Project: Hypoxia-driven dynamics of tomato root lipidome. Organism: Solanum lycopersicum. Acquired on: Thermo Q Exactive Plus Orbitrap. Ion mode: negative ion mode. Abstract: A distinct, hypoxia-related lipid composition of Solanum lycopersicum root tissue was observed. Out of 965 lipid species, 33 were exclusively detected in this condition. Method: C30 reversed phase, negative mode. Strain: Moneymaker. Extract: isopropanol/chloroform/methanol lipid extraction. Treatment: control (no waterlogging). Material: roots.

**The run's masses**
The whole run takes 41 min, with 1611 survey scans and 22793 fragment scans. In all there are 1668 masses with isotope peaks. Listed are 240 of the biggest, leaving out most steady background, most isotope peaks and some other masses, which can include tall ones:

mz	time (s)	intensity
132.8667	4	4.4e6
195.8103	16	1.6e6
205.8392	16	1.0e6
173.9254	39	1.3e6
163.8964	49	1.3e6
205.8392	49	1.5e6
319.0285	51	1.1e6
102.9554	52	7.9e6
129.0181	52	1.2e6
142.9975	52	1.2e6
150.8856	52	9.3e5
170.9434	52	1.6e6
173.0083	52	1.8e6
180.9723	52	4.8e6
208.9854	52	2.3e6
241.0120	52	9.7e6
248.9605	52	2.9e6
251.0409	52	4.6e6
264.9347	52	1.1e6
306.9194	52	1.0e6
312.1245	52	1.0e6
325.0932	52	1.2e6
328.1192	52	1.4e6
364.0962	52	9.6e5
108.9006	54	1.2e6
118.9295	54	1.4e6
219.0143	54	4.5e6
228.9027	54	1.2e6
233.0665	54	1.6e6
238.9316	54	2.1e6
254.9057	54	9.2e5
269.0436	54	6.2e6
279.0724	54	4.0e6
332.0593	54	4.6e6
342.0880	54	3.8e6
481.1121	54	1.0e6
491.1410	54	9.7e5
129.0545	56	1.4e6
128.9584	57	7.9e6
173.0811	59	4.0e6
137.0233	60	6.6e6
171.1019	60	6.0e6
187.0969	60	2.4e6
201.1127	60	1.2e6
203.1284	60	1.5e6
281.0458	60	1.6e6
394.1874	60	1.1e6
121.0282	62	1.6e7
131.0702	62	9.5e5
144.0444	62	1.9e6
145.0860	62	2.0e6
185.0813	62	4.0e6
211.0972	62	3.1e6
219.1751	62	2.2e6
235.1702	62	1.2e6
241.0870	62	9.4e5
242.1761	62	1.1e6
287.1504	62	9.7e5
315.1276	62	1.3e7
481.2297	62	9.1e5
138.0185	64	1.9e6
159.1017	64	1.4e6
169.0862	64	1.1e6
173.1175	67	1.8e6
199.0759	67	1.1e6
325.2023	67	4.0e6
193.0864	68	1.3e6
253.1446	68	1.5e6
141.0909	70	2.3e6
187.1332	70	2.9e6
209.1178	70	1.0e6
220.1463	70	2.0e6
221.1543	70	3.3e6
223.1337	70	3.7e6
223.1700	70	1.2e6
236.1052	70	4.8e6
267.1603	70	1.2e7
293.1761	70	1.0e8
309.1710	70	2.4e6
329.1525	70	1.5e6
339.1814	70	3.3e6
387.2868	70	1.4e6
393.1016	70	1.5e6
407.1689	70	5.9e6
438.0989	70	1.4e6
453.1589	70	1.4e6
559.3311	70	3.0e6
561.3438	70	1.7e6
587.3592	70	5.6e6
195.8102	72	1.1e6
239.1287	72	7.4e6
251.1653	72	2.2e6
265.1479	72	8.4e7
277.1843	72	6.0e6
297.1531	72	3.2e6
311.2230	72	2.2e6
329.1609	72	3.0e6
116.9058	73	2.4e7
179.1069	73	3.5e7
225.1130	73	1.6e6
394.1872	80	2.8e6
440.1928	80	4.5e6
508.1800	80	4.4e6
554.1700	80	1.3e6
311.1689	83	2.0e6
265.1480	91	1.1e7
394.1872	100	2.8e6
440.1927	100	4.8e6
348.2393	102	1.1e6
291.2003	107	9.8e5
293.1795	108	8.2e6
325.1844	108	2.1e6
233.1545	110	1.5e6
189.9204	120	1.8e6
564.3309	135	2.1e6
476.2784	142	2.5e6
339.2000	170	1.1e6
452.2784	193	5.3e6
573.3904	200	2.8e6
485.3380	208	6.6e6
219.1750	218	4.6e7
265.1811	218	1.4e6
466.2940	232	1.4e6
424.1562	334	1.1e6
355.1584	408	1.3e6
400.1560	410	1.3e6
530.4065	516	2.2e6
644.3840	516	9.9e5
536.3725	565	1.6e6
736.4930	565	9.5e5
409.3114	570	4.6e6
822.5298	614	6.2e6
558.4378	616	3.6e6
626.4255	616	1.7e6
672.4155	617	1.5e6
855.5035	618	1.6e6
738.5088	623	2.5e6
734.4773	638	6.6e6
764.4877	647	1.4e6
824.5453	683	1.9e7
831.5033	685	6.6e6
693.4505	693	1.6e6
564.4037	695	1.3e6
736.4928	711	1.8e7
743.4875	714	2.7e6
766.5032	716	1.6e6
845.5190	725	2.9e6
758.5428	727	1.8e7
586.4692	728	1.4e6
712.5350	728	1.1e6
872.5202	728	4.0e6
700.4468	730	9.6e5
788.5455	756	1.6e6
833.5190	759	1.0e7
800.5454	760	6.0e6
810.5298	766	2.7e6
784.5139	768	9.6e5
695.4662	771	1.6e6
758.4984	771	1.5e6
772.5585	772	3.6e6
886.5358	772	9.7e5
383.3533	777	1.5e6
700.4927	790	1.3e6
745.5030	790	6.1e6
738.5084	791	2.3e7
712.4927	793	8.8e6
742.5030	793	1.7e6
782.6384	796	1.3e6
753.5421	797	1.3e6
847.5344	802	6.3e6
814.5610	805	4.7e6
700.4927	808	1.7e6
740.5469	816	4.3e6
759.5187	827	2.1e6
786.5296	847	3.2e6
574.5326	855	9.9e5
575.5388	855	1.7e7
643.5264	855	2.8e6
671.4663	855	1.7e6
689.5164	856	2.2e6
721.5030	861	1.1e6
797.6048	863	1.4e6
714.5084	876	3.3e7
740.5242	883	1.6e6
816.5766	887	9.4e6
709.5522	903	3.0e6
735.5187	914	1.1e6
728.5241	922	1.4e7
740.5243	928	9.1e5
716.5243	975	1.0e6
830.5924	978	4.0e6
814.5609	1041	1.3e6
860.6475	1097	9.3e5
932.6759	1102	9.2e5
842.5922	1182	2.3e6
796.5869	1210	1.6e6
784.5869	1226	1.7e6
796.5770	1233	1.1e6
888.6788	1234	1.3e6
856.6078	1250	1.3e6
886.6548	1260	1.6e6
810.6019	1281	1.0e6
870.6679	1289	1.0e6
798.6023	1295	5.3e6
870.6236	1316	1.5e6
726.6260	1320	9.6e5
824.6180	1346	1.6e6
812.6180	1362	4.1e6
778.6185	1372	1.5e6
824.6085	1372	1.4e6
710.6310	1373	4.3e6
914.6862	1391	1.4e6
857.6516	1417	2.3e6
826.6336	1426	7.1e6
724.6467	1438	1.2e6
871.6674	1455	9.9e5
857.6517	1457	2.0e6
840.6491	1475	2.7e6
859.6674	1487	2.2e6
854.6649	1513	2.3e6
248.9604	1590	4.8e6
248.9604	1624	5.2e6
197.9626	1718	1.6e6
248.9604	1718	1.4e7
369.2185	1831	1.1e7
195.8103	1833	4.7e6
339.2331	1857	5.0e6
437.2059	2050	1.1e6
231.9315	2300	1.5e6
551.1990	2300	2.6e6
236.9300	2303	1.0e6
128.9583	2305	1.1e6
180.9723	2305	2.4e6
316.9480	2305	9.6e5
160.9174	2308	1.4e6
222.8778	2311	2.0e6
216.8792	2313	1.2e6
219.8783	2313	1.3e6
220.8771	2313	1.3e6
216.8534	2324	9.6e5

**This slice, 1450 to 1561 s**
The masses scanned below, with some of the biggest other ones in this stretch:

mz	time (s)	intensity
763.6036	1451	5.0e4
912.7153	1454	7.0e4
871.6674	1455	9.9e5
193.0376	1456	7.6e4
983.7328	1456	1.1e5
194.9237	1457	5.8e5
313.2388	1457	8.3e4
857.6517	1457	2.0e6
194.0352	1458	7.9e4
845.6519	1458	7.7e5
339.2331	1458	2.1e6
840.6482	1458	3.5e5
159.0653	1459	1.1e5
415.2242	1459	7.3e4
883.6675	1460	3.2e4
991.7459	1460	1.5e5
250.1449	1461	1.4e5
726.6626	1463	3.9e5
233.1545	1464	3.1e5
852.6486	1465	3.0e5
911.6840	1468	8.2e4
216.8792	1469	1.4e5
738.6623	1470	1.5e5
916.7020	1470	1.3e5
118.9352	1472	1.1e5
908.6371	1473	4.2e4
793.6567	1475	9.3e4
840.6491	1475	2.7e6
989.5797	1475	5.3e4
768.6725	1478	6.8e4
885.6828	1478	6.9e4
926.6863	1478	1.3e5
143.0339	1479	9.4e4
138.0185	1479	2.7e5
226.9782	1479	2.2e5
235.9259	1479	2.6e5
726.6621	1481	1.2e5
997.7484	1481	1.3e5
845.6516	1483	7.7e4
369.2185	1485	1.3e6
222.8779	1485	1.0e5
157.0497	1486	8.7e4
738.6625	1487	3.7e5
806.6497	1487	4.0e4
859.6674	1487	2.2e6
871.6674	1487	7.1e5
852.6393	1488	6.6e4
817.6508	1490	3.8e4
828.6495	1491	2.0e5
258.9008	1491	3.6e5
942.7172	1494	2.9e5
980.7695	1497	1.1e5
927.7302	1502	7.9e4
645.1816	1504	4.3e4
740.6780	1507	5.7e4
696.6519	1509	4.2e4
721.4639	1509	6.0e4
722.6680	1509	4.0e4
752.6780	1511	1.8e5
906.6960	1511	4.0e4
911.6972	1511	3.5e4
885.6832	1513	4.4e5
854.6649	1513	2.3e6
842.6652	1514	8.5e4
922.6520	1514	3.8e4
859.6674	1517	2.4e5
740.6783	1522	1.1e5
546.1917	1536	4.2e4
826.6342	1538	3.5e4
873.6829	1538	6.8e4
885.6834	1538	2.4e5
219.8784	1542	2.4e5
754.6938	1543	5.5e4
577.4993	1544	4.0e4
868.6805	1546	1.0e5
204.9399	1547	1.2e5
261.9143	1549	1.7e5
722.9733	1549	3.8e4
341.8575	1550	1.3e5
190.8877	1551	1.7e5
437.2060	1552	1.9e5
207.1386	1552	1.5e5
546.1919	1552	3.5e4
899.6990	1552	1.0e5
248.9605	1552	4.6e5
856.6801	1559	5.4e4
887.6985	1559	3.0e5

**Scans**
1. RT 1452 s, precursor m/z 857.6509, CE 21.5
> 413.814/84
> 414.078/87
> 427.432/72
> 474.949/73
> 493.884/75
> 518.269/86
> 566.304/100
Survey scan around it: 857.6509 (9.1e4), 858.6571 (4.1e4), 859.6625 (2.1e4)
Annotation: Ion formula probably C52H89O9-. This scan alone may not settle the call. Much of the strong signal is not assigned to this ion.

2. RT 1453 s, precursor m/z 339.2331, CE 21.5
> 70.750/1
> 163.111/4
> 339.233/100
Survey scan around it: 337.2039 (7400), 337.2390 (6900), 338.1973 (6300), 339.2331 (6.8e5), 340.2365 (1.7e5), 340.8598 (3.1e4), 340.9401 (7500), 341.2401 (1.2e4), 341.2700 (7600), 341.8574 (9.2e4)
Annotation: The ion is C23H31O2-. This scan alone may not settle the call.

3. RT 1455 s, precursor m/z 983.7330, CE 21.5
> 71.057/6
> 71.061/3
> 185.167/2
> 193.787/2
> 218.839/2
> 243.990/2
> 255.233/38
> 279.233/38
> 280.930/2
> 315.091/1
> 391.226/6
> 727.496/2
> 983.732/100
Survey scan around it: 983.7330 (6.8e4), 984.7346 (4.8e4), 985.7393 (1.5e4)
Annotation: Ion C56H104O11P-, likely [M-H]- of C56H105O11P; structure open. (p = 0.98). Class: Glycerophospholipids.
Possible structures for C56H105O11P [M-H]- (probability):
CCCCCC=CCC=CCCCCCCCC(=O)OC(COC(=O)CCCCCCCCCCCCCCC)COP(=O)(O)OCC(CO)OC(=O)CCCCCCCCCCCCCCC (11%)
CCCCCC=CCC=CCCCCCCCC(=O)OCC(COP(=O)(O)OCC(CO)OC(=O)CCCCCCCCCCCCCCC)OC(=O)CCCCCCCCCCCCCCC (9%)
CCCCCC=CCC=CCCCCCCCC(=O)OC(COC(=O)CCCCCCCCCCCCCCC)COP(=O)(O)OCC(O)COC(=O)CCCCCCCCCCCCCCC (in silico) (7%)
CCCCCC=CCC=CCCCCCCCC(=O)OC(COC(=O)CCCCCCCCCCCCC)COP(=O)(O)OCC(CO)OC(=O)CCCCCCCCCCCCCCCCC (3%)
something else (70%)
Annotated peaks:
m/z 983.732 precursor
m/z 391.226 C19H36O6P-
m/z 279.233 C18H31O2-
m/z 255.233 C16H31O2-

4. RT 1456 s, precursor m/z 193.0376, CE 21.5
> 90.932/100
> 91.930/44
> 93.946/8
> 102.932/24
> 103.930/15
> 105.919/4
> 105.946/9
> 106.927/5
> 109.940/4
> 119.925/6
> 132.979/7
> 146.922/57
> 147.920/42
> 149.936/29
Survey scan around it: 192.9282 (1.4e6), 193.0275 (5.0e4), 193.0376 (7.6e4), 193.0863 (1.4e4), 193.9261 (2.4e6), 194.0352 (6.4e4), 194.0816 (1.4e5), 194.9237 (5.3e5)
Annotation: Reads as inorganic or metal-containing ion. (p = 0.80) The spectrum may be mixed.

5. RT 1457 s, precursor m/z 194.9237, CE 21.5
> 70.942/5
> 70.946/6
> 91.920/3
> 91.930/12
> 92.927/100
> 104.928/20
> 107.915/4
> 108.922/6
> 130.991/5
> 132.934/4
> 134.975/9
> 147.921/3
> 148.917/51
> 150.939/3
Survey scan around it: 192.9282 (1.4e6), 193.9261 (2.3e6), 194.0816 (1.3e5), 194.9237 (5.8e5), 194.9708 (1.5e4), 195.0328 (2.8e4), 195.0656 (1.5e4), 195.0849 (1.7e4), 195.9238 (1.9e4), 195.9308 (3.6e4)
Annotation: Reads as inorganic or metal-containing ion. (p = 0.80)

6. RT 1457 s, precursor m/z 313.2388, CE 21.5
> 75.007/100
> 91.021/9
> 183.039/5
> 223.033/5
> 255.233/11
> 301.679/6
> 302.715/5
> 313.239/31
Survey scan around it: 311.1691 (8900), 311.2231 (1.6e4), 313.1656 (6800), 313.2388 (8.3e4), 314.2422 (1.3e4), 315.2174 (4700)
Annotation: Ion C18H33O4-, likely [M-H]- of C18H34O4; structure open.

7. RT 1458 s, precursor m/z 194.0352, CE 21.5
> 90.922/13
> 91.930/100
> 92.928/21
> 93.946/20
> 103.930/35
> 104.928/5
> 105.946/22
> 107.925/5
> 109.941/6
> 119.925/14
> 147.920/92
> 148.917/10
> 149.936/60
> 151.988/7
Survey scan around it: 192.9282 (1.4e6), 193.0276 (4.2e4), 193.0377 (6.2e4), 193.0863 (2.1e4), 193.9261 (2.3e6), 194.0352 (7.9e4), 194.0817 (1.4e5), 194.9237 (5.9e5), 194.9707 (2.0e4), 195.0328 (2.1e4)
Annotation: Reads as inorganic or metal-containing ion. (p = 0.80) The spectrum may be mixed.

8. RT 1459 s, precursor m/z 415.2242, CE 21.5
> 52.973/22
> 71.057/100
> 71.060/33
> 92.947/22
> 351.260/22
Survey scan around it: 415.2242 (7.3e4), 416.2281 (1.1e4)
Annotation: Ion formula probably C21H36O6P-. May be an in-source fragment. Much of the strong signal is not assigned to this ion.

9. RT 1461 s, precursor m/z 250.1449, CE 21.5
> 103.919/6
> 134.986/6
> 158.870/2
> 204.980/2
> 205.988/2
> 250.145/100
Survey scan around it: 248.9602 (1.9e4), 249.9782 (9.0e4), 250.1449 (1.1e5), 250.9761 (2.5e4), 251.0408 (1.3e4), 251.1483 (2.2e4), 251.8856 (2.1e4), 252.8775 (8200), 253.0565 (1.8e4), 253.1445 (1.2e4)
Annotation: Reads as inorganic or metal-containing ion. This scan alone may not settle the call. (p = 0.78)

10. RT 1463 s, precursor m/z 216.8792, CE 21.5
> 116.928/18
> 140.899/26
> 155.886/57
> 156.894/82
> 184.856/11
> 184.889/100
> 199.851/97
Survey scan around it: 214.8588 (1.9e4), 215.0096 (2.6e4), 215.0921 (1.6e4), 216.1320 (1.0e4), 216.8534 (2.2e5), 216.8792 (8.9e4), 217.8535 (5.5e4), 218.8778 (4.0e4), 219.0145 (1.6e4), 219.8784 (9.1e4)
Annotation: Reads as inorganic or metal-containing ion. (p = 0.80) The spectrum may be mixed.

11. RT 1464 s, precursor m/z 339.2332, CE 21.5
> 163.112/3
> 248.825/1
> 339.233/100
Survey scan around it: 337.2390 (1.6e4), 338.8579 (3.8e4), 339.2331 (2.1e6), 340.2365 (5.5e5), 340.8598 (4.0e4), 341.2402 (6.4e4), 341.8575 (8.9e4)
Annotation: [M-H]- of C23H32O2, probably 2,2`-Methylenebis(6-tert-butyl-p-cresol), Cc1cc(Cc2cc(C)cc(C(C)(C)C)c2O)c(O)c(C(C)(C)C)c1.

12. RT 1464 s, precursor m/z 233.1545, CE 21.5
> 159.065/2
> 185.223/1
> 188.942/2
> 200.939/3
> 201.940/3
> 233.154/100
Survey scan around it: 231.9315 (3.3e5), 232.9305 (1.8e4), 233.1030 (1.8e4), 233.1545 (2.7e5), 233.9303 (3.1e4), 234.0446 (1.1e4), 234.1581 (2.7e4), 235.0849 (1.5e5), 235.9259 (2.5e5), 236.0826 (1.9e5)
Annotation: Reads as inorganic or metal-containing ion. This scan alone may not settle the call. (p = 0.78)

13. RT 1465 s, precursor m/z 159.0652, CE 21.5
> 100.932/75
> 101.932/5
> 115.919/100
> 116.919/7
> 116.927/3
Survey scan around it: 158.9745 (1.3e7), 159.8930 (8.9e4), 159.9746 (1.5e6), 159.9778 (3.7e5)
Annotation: Reads as inorganic or metal-containing ion. (p = 0.80) The spectrum may be mixed.

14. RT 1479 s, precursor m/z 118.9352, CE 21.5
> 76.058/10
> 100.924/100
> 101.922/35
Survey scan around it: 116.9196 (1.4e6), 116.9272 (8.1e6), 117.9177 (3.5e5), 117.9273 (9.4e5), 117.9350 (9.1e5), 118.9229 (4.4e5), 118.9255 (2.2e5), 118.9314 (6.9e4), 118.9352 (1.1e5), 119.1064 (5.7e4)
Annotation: Reads as inorganic or metal-containing ion. This scan alone may not settle the call. (p = 0.78) The spectrum may be mixed.

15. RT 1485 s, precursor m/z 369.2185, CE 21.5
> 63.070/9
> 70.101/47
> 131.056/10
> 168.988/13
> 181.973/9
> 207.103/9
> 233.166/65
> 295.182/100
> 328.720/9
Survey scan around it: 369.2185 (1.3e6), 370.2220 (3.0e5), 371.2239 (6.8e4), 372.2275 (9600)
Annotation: The ion is C22H29N2O3-. This scan alone may not settle the call. (p = 0.91).
Annotated peaks:
m/z 295.182 C19H23N2O-
m/z 233.166 C14H21N2O-
m/z 207.103 C12H15O3-

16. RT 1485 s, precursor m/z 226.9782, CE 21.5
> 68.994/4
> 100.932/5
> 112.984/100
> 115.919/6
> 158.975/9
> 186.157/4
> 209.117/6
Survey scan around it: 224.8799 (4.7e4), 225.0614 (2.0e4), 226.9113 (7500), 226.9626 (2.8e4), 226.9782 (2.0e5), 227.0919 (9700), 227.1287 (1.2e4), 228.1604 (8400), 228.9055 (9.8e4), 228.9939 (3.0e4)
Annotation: Reads as inorganic or metal-containing ion. This scan alone may not settle the call. (p = 0.78)

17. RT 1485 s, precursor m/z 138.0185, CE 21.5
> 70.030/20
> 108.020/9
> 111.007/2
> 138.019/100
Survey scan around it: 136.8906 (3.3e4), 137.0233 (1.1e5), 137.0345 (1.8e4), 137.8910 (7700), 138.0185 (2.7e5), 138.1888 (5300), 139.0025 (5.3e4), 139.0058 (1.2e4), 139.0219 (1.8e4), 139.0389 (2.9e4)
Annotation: Reads as inorganic or metal-containing ion. This scan alone may not settle the call. (p = 0.78)

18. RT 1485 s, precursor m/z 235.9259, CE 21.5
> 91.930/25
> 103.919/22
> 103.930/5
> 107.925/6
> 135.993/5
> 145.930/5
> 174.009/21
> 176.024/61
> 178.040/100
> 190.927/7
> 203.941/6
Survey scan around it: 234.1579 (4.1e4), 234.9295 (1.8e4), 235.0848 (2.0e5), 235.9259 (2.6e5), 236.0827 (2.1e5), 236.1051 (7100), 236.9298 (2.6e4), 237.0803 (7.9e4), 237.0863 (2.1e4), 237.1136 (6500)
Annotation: Reads as inorganic or metal-containing ion. This scan alone may not settle the call. (p = 0.78)

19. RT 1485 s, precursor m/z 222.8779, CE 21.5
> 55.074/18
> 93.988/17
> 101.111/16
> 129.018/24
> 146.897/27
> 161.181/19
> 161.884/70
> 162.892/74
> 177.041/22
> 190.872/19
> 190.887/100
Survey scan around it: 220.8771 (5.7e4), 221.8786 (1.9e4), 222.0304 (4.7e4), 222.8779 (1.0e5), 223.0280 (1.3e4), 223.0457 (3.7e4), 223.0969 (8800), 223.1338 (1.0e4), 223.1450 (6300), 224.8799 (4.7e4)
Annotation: Reads as inorganic or metal-containing ion. (p = 0.80)

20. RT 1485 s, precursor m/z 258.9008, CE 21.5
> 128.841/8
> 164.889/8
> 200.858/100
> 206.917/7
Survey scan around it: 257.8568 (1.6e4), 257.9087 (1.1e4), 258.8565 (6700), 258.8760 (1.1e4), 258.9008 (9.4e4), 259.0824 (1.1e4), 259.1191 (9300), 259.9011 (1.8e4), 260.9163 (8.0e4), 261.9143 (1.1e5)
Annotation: Reads as inorganic or metal-containing ion. (p = 0.65)

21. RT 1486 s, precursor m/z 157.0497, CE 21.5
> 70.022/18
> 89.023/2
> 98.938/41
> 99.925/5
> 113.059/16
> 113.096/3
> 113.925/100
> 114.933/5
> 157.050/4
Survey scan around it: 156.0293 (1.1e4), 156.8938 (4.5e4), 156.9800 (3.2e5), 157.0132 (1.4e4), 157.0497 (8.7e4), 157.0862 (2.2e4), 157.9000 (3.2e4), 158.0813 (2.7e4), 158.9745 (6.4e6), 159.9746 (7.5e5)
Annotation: Reads as inorganic or metal-containing ion. (p = 0.80) The spectrum may be mixed.

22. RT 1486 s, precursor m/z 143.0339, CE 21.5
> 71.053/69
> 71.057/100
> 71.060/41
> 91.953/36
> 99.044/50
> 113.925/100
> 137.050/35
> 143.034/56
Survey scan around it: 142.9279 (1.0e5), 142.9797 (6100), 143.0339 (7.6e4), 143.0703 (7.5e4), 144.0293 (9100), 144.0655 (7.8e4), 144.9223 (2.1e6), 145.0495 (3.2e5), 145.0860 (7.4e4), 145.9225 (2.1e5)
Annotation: Reads as inorganic or metal-containing ion. This scan alone may not settle the call. (p = 0.78) The spectrum may be mixed.

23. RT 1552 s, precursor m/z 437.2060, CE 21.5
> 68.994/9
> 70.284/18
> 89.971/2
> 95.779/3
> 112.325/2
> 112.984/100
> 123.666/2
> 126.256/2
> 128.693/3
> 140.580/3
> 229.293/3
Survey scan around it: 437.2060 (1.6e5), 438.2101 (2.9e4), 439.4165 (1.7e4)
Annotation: Ion formula probably C23H30N2NaO5-. Another ion of the same compound would help confirm this.

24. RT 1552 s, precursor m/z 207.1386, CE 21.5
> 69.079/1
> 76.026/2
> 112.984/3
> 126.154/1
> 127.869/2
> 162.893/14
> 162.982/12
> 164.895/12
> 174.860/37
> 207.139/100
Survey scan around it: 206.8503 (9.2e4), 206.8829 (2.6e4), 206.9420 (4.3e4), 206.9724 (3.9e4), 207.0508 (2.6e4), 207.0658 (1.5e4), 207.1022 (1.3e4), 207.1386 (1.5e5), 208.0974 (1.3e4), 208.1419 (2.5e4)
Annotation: Reads as inorganic or metal-containing ion. (p = 0.80) The spectrum may be mixed.

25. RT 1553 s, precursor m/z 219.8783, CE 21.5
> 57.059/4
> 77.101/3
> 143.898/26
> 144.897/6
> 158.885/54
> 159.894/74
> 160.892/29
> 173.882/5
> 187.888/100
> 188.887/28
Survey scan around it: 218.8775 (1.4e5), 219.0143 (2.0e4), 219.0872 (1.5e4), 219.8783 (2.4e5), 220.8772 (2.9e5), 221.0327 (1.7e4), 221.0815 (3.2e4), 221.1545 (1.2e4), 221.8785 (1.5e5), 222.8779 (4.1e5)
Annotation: Reads as inorganic or metal-containing ion. (p = 0.80)

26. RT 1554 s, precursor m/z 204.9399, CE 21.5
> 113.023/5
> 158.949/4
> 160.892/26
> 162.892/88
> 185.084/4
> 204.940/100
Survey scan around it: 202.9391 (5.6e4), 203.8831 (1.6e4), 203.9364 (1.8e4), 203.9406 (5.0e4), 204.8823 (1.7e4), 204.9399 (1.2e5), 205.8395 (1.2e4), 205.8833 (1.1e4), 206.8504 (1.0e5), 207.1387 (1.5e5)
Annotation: Reads as inorganic or metal-containing ion. (p = 0.80)

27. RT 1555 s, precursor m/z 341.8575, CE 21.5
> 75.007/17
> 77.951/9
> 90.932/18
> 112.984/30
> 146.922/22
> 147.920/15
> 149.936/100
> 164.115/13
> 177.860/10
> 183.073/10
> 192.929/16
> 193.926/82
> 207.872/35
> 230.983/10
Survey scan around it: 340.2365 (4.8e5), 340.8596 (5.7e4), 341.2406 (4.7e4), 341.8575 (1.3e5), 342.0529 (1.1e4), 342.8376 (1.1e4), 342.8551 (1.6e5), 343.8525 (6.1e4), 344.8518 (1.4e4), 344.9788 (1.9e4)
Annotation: Reads as inorganic or metal-containing ion. (p = 0.80)

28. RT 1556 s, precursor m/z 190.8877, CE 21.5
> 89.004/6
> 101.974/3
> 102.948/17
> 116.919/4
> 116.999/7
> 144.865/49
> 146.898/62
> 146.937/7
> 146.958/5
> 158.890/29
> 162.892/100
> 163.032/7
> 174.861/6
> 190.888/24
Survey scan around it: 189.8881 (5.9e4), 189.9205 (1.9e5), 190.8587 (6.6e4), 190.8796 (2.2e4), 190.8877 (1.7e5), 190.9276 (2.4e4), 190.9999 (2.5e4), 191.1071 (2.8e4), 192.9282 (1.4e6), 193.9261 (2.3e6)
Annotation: Reads as inorganic or metal-containing ion. (p = 0.80) The spectrum may be mixed.

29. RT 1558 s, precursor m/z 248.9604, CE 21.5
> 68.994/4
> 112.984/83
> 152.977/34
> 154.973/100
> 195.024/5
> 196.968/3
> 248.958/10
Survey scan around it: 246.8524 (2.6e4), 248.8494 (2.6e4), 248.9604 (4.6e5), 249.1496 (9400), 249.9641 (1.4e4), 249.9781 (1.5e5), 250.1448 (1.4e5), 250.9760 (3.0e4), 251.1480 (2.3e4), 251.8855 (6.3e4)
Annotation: Reads as inorganic or metal-containing ion. (p = 0.80)

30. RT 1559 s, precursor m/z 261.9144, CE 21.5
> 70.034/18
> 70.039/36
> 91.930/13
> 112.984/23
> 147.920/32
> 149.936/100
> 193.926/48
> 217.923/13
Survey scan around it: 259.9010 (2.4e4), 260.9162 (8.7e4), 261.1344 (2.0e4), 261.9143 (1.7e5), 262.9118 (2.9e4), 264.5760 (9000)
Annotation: Reads as inorganic or metal-containing ion. (p = 0.80)

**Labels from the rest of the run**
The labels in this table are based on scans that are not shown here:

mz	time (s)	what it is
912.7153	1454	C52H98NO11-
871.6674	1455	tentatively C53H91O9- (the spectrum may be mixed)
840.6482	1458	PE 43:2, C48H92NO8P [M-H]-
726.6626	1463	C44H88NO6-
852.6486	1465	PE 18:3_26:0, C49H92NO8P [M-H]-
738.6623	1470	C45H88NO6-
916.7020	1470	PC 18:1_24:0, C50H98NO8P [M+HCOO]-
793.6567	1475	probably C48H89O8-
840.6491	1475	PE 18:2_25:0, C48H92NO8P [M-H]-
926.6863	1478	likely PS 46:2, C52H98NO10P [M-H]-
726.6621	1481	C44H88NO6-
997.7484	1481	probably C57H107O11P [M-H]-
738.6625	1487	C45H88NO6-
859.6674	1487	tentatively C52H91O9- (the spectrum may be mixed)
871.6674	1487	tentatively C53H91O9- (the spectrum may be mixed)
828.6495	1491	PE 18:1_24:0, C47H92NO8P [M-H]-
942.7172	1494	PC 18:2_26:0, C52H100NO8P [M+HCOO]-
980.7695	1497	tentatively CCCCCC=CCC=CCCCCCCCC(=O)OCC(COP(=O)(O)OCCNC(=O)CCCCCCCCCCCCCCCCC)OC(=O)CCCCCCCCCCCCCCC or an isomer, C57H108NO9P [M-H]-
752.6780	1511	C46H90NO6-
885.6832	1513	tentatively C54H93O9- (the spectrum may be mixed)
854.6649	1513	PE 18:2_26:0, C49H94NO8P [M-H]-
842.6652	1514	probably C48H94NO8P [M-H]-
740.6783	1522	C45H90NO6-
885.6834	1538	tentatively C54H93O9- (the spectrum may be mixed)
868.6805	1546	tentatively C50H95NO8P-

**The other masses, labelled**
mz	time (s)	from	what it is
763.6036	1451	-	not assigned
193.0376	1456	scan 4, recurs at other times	probably an inorganic or metal-containing ion (perhaps background, or a peak's tail)
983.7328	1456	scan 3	probably C56H105O11P [M-H]-
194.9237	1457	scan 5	probably an inorganic or metal-containing ion
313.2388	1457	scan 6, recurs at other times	probably C18H34O4 [M-H]- (perhaps background, or a peak's tail)
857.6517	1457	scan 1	tentatively C52H89O9- (the spectrum may be mixed)
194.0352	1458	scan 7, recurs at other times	probably an inorganic or metal-containing ion (perhaps background, or a peak's tail)
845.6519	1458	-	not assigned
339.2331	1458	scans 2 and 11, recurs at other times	likely 2,2`-Methylenebis(6-tert-butyl-p-cresol), C23H32O2 [M-H]-, usually a lab contaminant (perhaps background, or a peak's tail)
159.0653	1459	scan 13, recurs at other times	probably an inorganic or metal-containing ion (perhaps background, or a peak's tail)
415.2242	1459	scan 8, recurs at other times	tentatively C21H36O6P- (the spectrum may be mixed) (perhaps background, or a peak's tail)
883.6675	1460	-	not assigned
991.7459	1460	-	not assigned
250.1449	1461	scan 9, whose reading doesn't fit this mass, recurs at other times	not assigned (perhaps background, or a peak's tail)
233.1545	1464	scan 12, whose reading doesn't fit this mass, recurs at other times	not assigned (perhaps background, or a peak's tail)
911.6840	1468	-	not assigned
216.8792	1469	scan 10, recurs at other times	probably an inorganic or metal-containing ion (perhaps background, or a peak's tail)
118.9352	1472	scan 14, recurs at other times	probably an inorganic or metal-containing ion (perhaps background, or a peak's tail)
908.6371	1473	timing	probably [M-H+HCOONa]- of the molecule that gives 840.6491 (PE 18:2_25:0)
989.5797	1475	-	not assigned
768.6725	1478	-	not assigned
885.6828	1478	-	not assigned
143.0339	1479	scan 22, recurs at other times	probably an inorganic or metal-containing ion (perhaps background, or a peak's tail)
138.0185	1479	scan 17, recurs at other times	probably an inorganic or metal-containing ion (perhaps background, or a peak's tail)
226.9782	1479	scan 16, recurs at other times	probably an inorganic or metal-containing ion (perhaps background, or a peak's tail)
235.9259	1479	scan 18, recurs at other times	probably an inorganic or metal-containing ion (perhaps background, or a peak's tail)
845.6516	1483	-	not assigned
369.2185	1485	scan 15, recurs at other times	probably C22H29N2O3- (perhaps background, or a peak's tail)
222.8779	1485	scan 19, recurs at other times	probably an inorganic or metal-containing ion (perhaps background, or a peak's tail)
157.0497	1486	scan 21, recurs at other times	probably an inorganic or metal-containing ion (perhaps background, or a peak's tail)
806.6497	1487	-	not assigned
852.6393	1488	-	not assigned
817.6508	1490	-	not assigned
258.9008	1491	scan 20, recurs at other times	probably an inorganic or metal-containing ion (perhaps background, or a peak's tail)
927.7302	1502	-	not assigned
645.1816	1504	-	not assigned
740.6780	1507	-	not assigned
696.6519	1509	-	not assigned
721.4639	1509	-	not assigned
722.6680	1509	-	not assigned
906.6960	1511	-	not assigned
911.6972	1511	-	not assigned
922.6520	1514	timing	probably [M-H+HCOONa]- of the molecule that gives 854.6649 (PE 18:2_26:0)
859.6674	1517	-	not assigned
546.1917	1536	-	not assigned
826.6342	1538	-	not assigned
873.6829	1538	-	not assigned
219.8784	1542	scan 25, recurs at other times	probably an inorganic or metal-containing ion (perhaps background, or a peak's tail)
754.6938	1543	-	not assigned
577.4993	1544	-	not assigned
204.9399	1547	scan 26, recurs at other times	probably an inorganic or metal-containing ion (perhaps background, or a peak's tail)
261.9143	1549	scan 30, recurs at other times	probably an inorganic or metal-containing ion (perhaps background, or a peak's tail)
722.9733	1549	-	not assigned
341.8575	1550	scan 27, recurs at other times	probably an inorganic or metal-containing ion (perhaps background, or a peak's tail)
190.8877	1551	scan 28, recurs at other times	probably an inorganic or metal-containing ion (perhaps background, or a peak's tail)
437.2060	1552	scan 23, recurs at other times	tentatively C23H30N2NaO5- (perhaps background, or a peak's tail)
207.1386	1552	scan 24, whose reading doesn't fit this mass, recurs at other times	not assigned (perhaps background, or a peak's tail)
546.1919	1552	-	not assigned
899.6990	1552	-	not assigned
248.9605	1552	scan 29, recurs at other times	probably an inorganic or metal-containing ion (perhaps background, or a peak's tail)
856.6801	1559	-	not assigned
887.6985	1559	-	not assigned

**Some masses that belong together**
- At 1475 s, 2 masses probably come from one molecule, PE 18:2_25:0 (C48H92NO8P): 840.6491 [M-H]- and 908.6371 [M-H+HCOONa]-.
- At 1513 s, 2 masses probably come from one molecule, PE 18:2_26:0 (C49H94NO8P): 854.6649 [M-H]- and 922.6520 [M-H+HCOONa]-.